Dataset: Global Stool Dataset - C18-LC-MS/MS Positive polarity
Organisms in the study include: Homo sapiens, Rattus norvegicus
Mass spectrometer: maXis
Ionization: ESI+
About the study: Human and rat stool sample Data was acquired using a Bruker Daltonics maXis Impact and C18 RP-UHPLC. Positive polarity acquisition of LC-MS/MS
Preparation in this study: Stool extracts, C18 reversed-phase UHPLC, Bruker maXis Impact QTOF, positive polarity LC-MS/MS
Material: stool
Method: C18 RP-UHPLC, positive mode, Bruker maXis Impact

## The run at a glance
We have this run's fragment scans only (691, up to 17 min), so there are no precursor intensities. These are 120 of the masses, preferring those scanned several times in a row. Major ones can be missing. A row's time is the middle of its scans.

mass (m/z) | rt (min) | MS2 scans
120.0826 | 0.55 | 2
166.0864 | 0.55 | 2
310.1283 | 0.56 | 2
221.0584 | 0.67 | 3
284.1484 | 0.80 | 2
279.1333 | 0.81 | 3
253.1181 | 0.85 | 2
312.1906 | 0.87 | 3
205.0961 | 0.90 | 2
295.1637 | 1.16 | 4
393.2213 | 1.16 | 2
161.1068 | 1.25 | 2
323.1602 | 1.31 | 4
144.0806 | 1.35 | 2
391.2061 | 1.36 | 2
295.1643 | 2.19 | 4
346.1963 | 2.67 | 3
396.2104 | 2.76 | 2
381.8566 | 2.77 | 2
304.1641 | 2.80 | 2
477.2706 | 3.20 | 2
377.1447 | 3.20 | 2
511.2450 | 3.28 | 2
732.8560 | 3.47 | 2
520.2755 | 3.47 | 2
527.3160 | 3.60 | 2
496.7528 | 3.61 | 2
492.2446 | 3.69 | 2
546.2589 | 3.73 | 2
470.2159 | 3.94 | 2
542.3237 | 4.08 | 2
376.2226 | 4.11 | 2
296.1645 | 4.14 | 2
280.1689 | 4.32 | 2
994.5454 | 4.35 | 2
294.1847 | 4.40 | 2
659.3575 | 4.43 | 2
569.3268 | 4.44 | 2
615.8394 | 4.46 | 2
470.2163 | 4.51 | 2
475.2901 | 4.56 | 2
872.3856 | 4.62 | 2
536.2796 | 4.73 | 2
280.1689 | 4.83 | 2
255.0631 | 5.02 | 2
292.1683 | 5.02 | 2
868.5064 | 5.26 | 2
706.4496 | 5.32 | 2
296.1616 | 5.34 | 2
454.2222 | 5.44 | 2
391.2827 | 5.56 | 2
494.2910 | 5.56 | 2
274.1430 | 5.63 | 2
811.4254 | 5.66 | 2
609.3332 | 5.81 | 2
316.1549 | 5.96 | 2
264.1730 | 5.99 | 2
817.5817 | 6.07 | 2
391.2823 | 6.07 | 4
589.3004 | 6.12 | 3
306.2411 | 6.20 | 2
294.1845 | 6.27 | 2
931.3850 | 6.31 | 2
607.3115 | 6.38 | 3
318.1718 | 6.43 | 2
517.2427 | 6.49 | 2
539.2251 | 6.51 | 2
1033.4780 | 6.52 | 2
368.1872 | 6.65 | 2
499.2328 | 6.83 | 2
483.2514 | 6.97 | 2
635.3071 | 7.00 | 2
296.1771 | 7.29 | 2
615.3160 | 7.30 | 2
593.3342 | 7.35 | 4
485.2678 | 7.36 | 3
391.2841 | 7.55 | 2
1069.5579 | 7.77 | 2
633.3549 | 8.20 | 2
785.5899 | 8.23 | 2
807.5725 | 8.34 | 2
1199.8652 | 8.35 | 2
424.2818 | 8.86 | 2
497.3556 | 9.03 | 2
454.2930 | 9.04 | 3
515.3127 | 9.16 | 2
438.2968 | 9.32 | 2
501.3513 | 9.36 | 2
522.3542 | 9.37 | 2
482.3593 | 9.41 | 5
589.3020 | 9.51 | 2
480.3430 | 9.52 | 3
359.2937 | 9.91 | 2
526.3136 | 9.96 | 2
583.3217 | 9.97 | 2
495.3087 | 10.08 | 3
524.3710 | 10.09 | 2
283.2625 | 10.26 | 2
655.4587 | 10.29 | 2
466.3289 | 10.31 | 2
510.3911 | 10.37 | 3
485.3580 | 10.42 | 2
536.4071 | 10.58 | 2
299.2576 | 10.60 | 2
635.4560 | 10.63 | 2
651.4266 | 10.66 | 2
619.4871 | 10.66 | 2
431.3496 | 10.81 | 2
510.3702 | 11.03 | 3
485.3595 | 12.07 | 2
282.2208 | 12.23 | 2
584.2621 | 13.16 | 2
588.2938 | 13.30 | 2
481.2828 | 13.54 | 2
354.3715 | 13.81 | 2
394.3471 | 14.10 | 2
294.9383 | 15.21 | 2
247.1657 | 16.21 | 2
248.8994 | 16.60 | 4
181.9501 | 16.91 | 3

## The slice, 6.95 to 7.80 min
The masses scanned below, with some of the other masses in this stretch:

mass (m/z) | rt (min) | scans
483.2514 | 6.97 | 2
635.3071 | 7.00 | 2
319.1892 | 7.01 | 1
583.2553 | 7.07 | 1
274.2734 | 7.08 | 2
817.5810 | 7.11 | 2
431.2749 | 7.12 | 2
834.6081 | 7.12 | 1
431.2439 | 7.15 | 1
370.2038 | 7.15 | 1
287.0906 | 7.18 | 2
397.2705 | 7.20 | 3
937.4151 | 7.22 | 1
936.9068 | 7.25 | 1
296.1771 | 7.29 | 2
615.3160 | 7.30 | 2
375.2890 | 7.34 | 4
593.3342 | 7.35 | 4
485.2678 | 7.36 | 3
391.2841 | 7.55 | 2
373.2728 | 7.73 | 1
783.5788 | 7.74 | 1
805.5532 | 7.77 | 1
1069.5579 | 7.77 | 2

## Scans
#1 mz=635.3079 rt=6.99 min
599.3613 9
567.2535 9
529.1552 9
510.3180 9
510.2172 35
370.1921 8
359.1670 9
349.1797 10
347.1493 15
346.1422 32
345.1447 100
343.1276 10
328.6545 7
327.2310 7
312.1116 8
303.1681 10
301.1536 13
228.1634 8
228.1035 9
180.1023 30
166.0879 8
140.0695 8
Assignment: Ion C34H43N4O8+, likely [M+H]+ of C34H42N4O8; structure open. Estimated probability 0.81. Class: Tetrapyrroles and derivatives. This scan alone may not settle the call.

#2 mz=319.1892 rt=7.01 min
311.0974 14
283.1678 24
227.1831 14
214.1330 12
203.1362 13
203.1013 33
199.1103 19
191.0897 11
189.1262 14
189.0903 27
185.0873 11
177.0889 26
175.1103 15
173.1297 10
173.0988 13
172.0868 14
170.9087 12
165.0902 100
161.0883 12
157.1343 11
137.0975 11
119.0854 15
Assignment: Best ion formula, uncertain: C19H27O4+.

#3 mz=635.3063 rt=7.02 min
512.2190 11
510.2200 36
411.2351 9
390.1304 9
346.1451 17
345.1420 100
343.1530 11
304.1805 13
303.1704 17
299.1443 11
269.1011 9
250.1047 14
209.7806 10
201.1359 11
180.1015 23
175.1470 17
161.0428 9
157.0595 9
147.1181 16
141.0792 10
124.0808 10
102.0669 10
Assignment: Ion C34H43N4O8+, likely [M+H]+ of C34H42N4O8; structure open. This scan alone may not settle the call. Estimated probability 0.81.

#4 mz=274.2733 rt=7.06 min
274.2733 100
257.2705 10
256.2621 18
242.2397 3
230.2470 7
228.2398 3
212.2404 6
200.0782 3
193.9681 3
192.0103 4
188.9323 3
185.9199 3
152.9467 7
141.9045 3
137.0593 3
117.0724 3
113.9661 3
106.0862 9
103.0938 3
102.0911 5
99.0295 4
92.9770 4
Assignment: The ion is C16H36NO2+.

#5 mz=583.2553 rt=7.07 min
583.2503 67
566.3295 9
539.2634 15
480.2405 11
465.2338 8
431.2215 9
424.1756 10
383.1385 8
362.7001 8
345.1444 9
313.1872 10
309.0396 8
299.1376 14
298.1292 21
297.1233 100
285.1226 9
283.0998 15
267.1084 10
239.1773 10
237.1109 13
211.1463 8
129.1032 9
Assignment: Ion C33H35N4O6+, likely [M+H]+ of C33H34N4O6; structure open. Estimated probability 0.76.

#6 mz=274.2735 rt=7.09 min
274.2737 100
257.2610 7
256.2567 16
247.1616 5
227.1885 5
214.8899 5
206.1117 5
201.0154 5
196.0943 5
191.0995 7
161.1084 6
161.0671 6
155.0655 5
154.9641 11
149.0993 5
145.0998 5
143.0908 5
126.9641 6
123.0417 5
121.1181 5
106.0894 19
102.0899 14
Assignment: Best ion formula, uncertain: C16H36NO2+.

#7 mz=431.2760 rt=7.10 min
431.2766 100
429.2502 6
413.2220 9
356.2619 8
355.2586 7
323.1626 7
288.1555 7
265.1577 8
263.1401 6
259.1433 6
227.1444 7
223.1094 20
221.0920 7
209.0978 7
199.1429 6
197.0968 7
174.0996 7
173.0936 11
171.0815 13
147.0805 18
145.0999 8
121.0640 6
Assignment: The ion is C24H40NaO5+. This scan alone may not settle the call.

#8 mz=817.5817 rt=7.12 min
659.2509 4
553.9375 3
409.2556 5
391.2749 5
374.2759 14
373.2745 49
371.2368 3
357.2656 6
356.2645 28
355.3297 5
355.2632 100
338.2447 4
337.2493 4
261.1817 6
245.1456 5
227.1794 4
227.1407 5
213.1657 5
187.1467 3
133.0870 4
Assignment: The ion is C48H81O10+. Estimated probability 1.00.

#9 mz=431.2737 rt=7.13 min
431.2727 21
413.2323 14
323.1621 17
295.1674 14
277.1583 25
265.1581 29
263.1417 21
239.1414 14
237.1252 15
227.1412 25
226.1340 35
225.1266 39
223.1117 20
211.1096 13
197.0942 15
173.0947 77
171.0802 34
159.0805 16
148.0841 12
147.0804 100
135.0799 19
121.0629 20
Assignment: Best ion formula, uncertain: C24H40NaO5+. This scan alone may not settle the call. Estimated probability 0.82.

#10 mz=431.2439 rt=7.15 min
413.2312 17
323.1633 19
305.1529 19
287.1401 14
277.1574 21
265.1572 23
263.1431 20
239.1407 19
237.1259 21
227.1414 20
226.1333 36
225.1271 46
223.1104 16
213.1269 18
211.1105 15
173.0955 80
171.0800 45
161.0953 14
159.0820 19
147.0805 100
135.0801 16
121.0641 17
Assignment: Likely Budesonide, CCCC1OC2CC3C4CCC5=CC(=O)C=CC5(C)C4C(O)CC3(C)C2(C(=O)CO)O1 or a close isomer (C25H34O6, [M+H]+). Estimated probability 0.89. Class: Steroids and steroid derivatives.
Candidates for C25H34O6 [M+H]+, with the chance of each: 0.31 Budesonide, CCCC1OC2CC3C4CCC5=CC(=O)C=CC5(C)C4C(O)CC3(C)C2(C(=O)CO)O1; 0.11 CCCC1OCC2(O)C(=O)C3(C)CC(O)C4C(CCC5=CC(=O)C=CC54C)C3CC2O1; 0.08 CCCC1OC2CC3C4CCC5=CC(=O)C=CC5(C)C4C(O)CC3(C)C(=O)C2(CO)O1; 0.07 CCCC1OC2(CC3C4CCC5=CC(=O)C=CC5(C)C4C(O)CC3(C)C2C(=O)CO)O1; 0.04 CC12C=CC(=O)C=C1CCC1C2C(O)CC2(C)C1CC1OCCCCOC12C(=O)CO; 0.39 other

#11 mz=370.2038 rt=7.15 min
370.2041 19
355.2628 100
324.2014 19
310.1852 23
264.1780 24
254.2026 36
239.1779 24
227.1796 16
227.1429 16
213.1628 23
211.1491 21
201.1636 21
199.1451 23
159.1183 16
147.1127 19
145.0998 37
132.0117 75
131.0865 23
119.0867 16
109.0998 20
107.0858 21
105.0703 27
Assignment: Best ion formula, uncertain: C19H32NO4S+. This scan alone may not settle the call. Estimated probability 0.87.

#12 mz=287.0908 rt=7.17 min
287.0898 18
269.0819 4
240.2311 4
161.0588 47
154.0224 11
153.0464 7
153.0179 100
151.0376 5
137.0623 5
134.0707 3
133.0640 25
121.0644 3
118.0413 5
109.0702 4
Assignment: [M+H]+ of C16H14O5, probably isosakuranetin, COc1ccc(C2CC(=O)c3c(O)cc(O)cc3O2)cc1. Estimated probability 0.86.
Candidates for C16H14O5 [M+H]+, with the chance of each: 0.86 isosakuranetin, COc1ccc(C2CC(=O)c3c(O)cc(O)cc3O2)cc1; 0.14 other

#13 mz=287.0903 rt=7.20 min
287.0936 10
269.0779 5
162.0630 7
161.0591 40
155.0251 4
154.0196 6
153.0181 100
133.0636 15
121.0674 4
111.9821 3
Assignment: [M+H]+ of C16H14O5; best candidate, uncertain: isosakuranetin, COc1ccc(C2CC(=O)c3c(O)cc(O)cc3O2)cc1. This scan alone may not settle the call. Estimated probability 0.66.
Candidates for C16H14O5 [M+H]+, with the chance of each: 0.66 isosakuranetin, COc1ccc(C2CC(=O)c3c(O)cc(O)cc3O2)cc1; 0.34 other

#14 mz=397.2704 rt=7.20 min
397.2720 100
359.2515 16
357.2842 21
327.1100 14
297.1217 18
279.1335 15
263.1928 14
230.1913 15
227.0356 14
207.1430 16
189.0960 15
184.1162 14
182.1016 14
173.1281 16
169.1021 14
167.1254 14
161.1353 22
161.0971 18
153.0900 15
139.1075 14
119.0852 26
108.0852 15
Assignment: Best ion formula, uncertain: C24H38NaO3+. This scan alone may not settle the call. Much of the strong signal is not assigned to this ion.

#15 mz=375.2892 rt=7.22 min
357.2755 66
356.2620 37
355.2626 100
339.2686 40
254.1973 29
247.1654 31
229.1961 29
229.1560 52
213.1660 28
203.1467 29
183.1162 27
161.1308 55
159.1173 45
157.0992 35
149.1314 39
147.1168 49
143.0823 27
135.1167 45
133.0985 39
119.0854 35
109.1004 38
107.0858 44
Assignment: The ion is C24H39O3+.

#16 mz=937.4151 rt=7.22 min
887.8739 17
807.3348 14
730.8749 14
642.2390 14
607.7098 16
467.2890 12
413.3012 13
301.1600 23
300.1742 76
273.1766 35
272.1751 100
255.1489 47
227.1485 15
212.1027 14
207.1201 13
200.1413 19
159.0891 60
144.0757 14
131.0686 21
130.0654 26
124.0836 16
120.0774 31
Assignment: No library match. Formula: undetermined. Low-mass fragments fit 144.0757 C5H10N3O2+, 130.0654 C9H8N+. Commonly read as 130.0654 (indole methylene), though other structures fit.

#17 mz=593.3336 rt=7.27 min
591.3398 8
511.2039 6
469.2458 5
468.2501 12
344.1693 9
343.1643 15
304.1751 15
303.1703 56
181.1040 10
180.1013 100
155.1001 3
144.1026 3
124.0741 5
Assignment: Assigned ions: 343.1643 C19H23N2O4+, 303.1703 C17H23N2O3+, 180.1013 C10H14NO2+. [M+H]+ of C33H44N4O6; best candidate, uncertain: Urobilinogen, CCC1=C(C)C(Cc2[nH]c(Cc3[nH]c(CC4NC(=O)C(C)=C4CC)c(C)c3CCC(=O)O)c(CCC(=O)O)c2C)NC1=O. Estimated probability 0.62.
Candidates for C33H44N4O6 [M+H]+, with the chance of each: 0.62 Urobilinogen, CCC1=C(C)C(Cc2[nH]c(Cc3[nH]c(CC4NC(=O)C(C)=C4CC)c(C)c3CCC(=O)O)c(CCC(=O)O)c2C)NC1=O; 0.06 CCC1=C(C)C(Cc2[nH]c(Cc3[nH]c(CC4NC(=O)C(CC)=C4C)c(C)c3CCC(=O)O)c(CCC(=O)O)c2C)NC1=O; 0.32 other

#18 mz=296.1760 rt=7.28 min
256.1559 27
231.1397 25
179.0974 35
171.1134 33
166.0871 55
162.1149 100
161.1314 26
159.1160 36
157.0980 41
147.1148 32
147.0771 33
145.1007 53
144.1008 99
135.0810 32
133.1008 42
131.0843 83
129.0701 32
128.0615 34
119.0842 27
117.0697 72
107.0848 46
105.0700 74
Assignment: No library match. Formula: undetermined. Low-mass fragments fit 145.1007 C11H13+, 133.1008 C10H13+, 117.0697 C9H9+, 107.0848 C8H11+, 105.0700 C8H9+.

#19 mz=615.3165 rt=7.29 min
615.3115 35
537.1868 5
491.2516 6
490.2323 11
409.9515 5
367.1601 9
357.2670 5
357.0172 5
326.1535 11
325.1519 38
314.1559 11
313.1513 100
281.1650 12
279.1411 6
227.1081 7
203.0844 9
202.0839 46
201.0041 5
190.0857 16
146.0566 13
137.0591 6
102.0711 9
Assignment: Elutes with scan 17, and the two masses fit one molecule, C33H44N4O6, as [M+H]+ there and [M+Na]+ here. [M+Na]+ of C33H44N4O6; best candidate, uncertain: Urobilinogen, CCC1=C(C)C(Cc2[nH]c(Cc3[nH]c(CC4NC(=O)C(C)=C4CC)c(C)c3CCC(=O)O)c(CCC(=O)O)c2C)NC1=O. Estimated probability 0.51.
Candidates for C33H44N4O6 [M+Na]+, with the chance of each: 0.51 Urobilinogen, CCC1=C(C)C(Cc2[nH]c(Cc3[nH]c(CC4NC(=O)C(C)=C4CC)c(C)c3CCC(=O)O)c(CCC(=O)O)c2C)NC1=O; 0.16 CCC1=C(C)C(Cc2[nH]c(Cc3[nH]c(CC4NC(=O)C(CC)=C4C)c(C)c3CCC(=O)O)c(CCC(=O)O)c2C)NC1=O; 0.33 other

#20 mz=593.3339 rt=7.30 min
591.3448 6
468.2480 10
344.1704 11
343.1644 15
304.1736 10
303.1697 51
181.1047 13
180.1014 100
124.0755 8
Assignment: Assigned product ions: 303.1697 C17H23N2O3+, 180.1014 C10H14NO2+. [M+H]+ of C33H44N4O6; best candidate, uncertain: Urobilinogen, CCC1=C(C)C(Cc2[nH]c(Cc3[nH]c(CC4NC(=O)C(C)=C4CC)c(C)c3CCC(=O)O)c(CCC(=O)O)c2C)NC1=O. Estimated probability 0.69. Class: Tetrapyrroles and derivatives.
Candidates for C33H44N4O6 [M+H]+, with the chance of each: 0.69 Urobilinogen, CCC1=C(C)C(Cc2[nH]c(Cc3[nH]c(CC4NC(=O)C(C)=C4CC)c(C)c3CCC(=O)O)c(CCC(=O)O)c2C)NC1=O; 0.06 CCC1=C(C)C(Cc2[nH]c(Cc3[nH]c(CC4NC(=O)C(CC)=C4C)c(C)c3CCC(=O)O)c(CCC(=O)O)c2C)NC1=O; 0.25 other

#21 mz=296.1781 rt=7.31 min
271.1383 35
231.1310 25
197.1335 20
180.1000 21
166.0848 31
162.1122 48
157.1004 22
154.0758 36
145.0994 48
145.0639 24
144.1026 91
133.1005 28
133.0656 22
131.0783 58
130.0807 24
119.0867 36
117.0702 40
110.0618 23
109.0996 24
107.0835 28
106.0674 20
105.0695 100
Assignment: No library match. Formula: undetermined. Low-mass fragments fit 133.1005 C10H13+, 117.0702 C9H9+, 105.0695 C8H9+.

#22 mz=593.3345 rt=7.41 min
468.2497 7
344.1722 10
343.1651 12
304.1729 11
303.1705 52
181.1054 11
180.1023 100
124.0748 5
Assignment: Assigned product ions: 343.1651 C19H23N2O4+, 303.1705 C17H23N2O3+, 180.1023 C10H14NO2+, 124.0748 C7H10NO+. [M+H]+ of C33H44N4O6; best candidate, uncertain: Urobilinogen, CCC1=C(C)C(Cc2[nH]c(Cc3[nH]c(CC4NC(=O)C(C)=C4CC)c(C)c3CCC(=O)O)c(CCC(=O)O)c2C)NC1=O. Estimated probability 0.65. Class: Tetrapyrroles and derivatives.
Candidates for C33H44N4O6 [M+H]+, with the chance of each: 0.65 Urobilinogen, CCC1=C(C)C(Cc2[nH]c(Cc3[nH]c(CC4NC(=O)C(C)=C4CC)c(C)c3CCC(=O)O)c(CCC(=O)O)c2C)NC1=O; 0.06 CCC1=C(C)C(Cc2[nH]c(Cc3[nH]c(CC4NC(=O)C(CC)=C4C)c(C)c3CCC(=O)O)c(CCC(=O)O)c2C)NC1=O; 0.29 other

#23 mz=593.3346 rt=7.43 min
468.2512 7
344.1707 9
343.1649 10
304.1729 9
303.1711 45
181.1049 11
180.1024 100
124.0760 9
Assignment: [M+H]+ of C33H44N4O6; best candidate, uncertain: Urobilinogen, CCC1=C(C)C(Cc2[nH]c(Cc3[nH]c(CC4NC(=O)C(C)=C4CC)c(C)c3CCC(=O)O)c(CCC(=O)O)c2C)NC1=O. Estimated probability 0.69. Class: Tetrapyrroles and derivatives.
Candidates for C33H44N4O6 [M+H]+, with the chance of each: 0.69 Urobilinogen, CCC1=C(C)C(Cc2[nH]c(Cc3[nH]c(CC4NC(=O)C(C)=C4CC)c(C)c3CCC(=O)O)c(CCC(=O)O)c2C)NC1=O; 0.06 CCC1=C(C)C(Cc2[nH]c(Cc3[nH]c(CC4NC(=O)C(CC)=C4C)c(C)c3CCC(=O)O)c(CCC(=O)O)c2C)NC1=O; 0.25 other

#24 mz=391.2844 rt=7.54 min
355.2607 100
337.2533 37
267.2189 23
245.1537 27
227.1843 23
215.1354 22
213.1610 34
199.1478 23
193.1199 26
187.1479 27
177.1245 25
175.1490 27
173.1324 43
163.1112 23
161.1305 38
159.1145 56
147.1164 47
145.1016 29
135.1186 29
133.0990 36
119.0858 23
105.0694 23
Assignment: Fragment formulas: 355.2607 C24H35O2+, 337.2533 C24H33O+, 245.1537 C16H21O2+, 173.1324 C13H17+, 147.1164 C11H15+, 145.1016 C11H13+. Ion C24H39O4+, likely [M+H]+ of C24H38O4; structure open.

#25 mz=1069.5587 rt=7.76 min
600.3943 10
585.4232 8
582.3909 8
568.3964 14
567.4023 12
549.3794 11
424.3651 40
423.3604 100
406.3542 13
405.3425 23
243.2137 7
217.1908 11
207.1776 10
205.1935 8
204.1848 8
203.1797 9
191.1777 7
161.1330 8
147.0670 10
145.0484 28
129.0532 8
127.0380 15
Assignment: Best ion formula, uncertain: C54H85O21+. This scan alone may not settle the call. Much of the strong signal is not assigned to this ion.

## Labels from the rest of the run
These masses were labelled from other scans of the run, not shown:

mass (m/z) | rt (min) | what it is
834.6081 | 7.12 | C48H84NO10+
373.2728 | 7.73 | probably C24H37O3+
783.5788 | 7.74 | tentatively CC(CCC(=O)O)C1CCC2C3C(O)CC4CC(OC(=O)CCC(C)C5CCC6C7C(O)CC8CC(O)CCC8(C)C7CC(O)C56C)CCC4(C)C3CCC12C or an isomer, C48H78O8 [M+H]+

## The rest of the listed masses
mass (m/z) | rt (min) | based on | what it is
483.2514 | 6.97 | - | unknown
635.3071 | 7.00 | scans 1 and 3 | probably C34H42N4O8 [M+H]+
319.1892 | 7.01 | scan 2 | tentatively C19H27O4+
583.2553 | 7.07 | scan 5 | probably C33H34N4O6 [M+H]+
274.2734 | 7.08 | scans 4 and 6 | probably C16H36NO2+
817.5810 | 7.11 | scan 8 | C48H81O10+
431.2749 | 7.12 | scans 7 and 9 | probably C24H40NaO5+
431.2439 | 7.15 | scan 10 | likely Budesonide or an isomer, C25H34O6 [M+H]+
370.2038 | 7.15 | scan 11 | tentatively C19H32NO4S+
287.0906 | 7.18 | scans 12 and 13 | likely isosakuranetin, C16H14O5 [M+H]+
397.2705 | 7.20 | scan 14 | tentatively C24H38NaO3+ (the spectrum may be mixed)
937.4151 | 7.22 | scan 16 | unknown
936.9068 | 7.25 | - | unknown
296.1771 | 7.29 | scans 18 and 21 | unknown
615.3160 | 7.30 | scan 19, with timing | probably [M+Na]+ of the molecule that gives 593.3342 (tentatively Urobilinogen)
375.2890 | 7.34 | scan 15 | probably C24H39O3+
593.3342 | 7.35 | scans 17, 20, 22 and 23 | tentatively Urobilinogen, C33H44N4O6 [M+H]+
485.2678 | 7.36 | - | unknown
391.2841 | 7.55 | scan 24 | probably C24H38O4 [M+H]+
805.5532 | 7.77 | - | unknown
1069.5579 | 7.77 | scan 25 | tentatively C54H85O21+ (the spectrum may be mixed)

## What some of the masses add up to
- At 7.35 min, 2 masses probably come from one molecule, tentatively Urobilinogen (C33H44N4O6): 593.3342 [M+H]+ and 615.3160 [M+Na]+.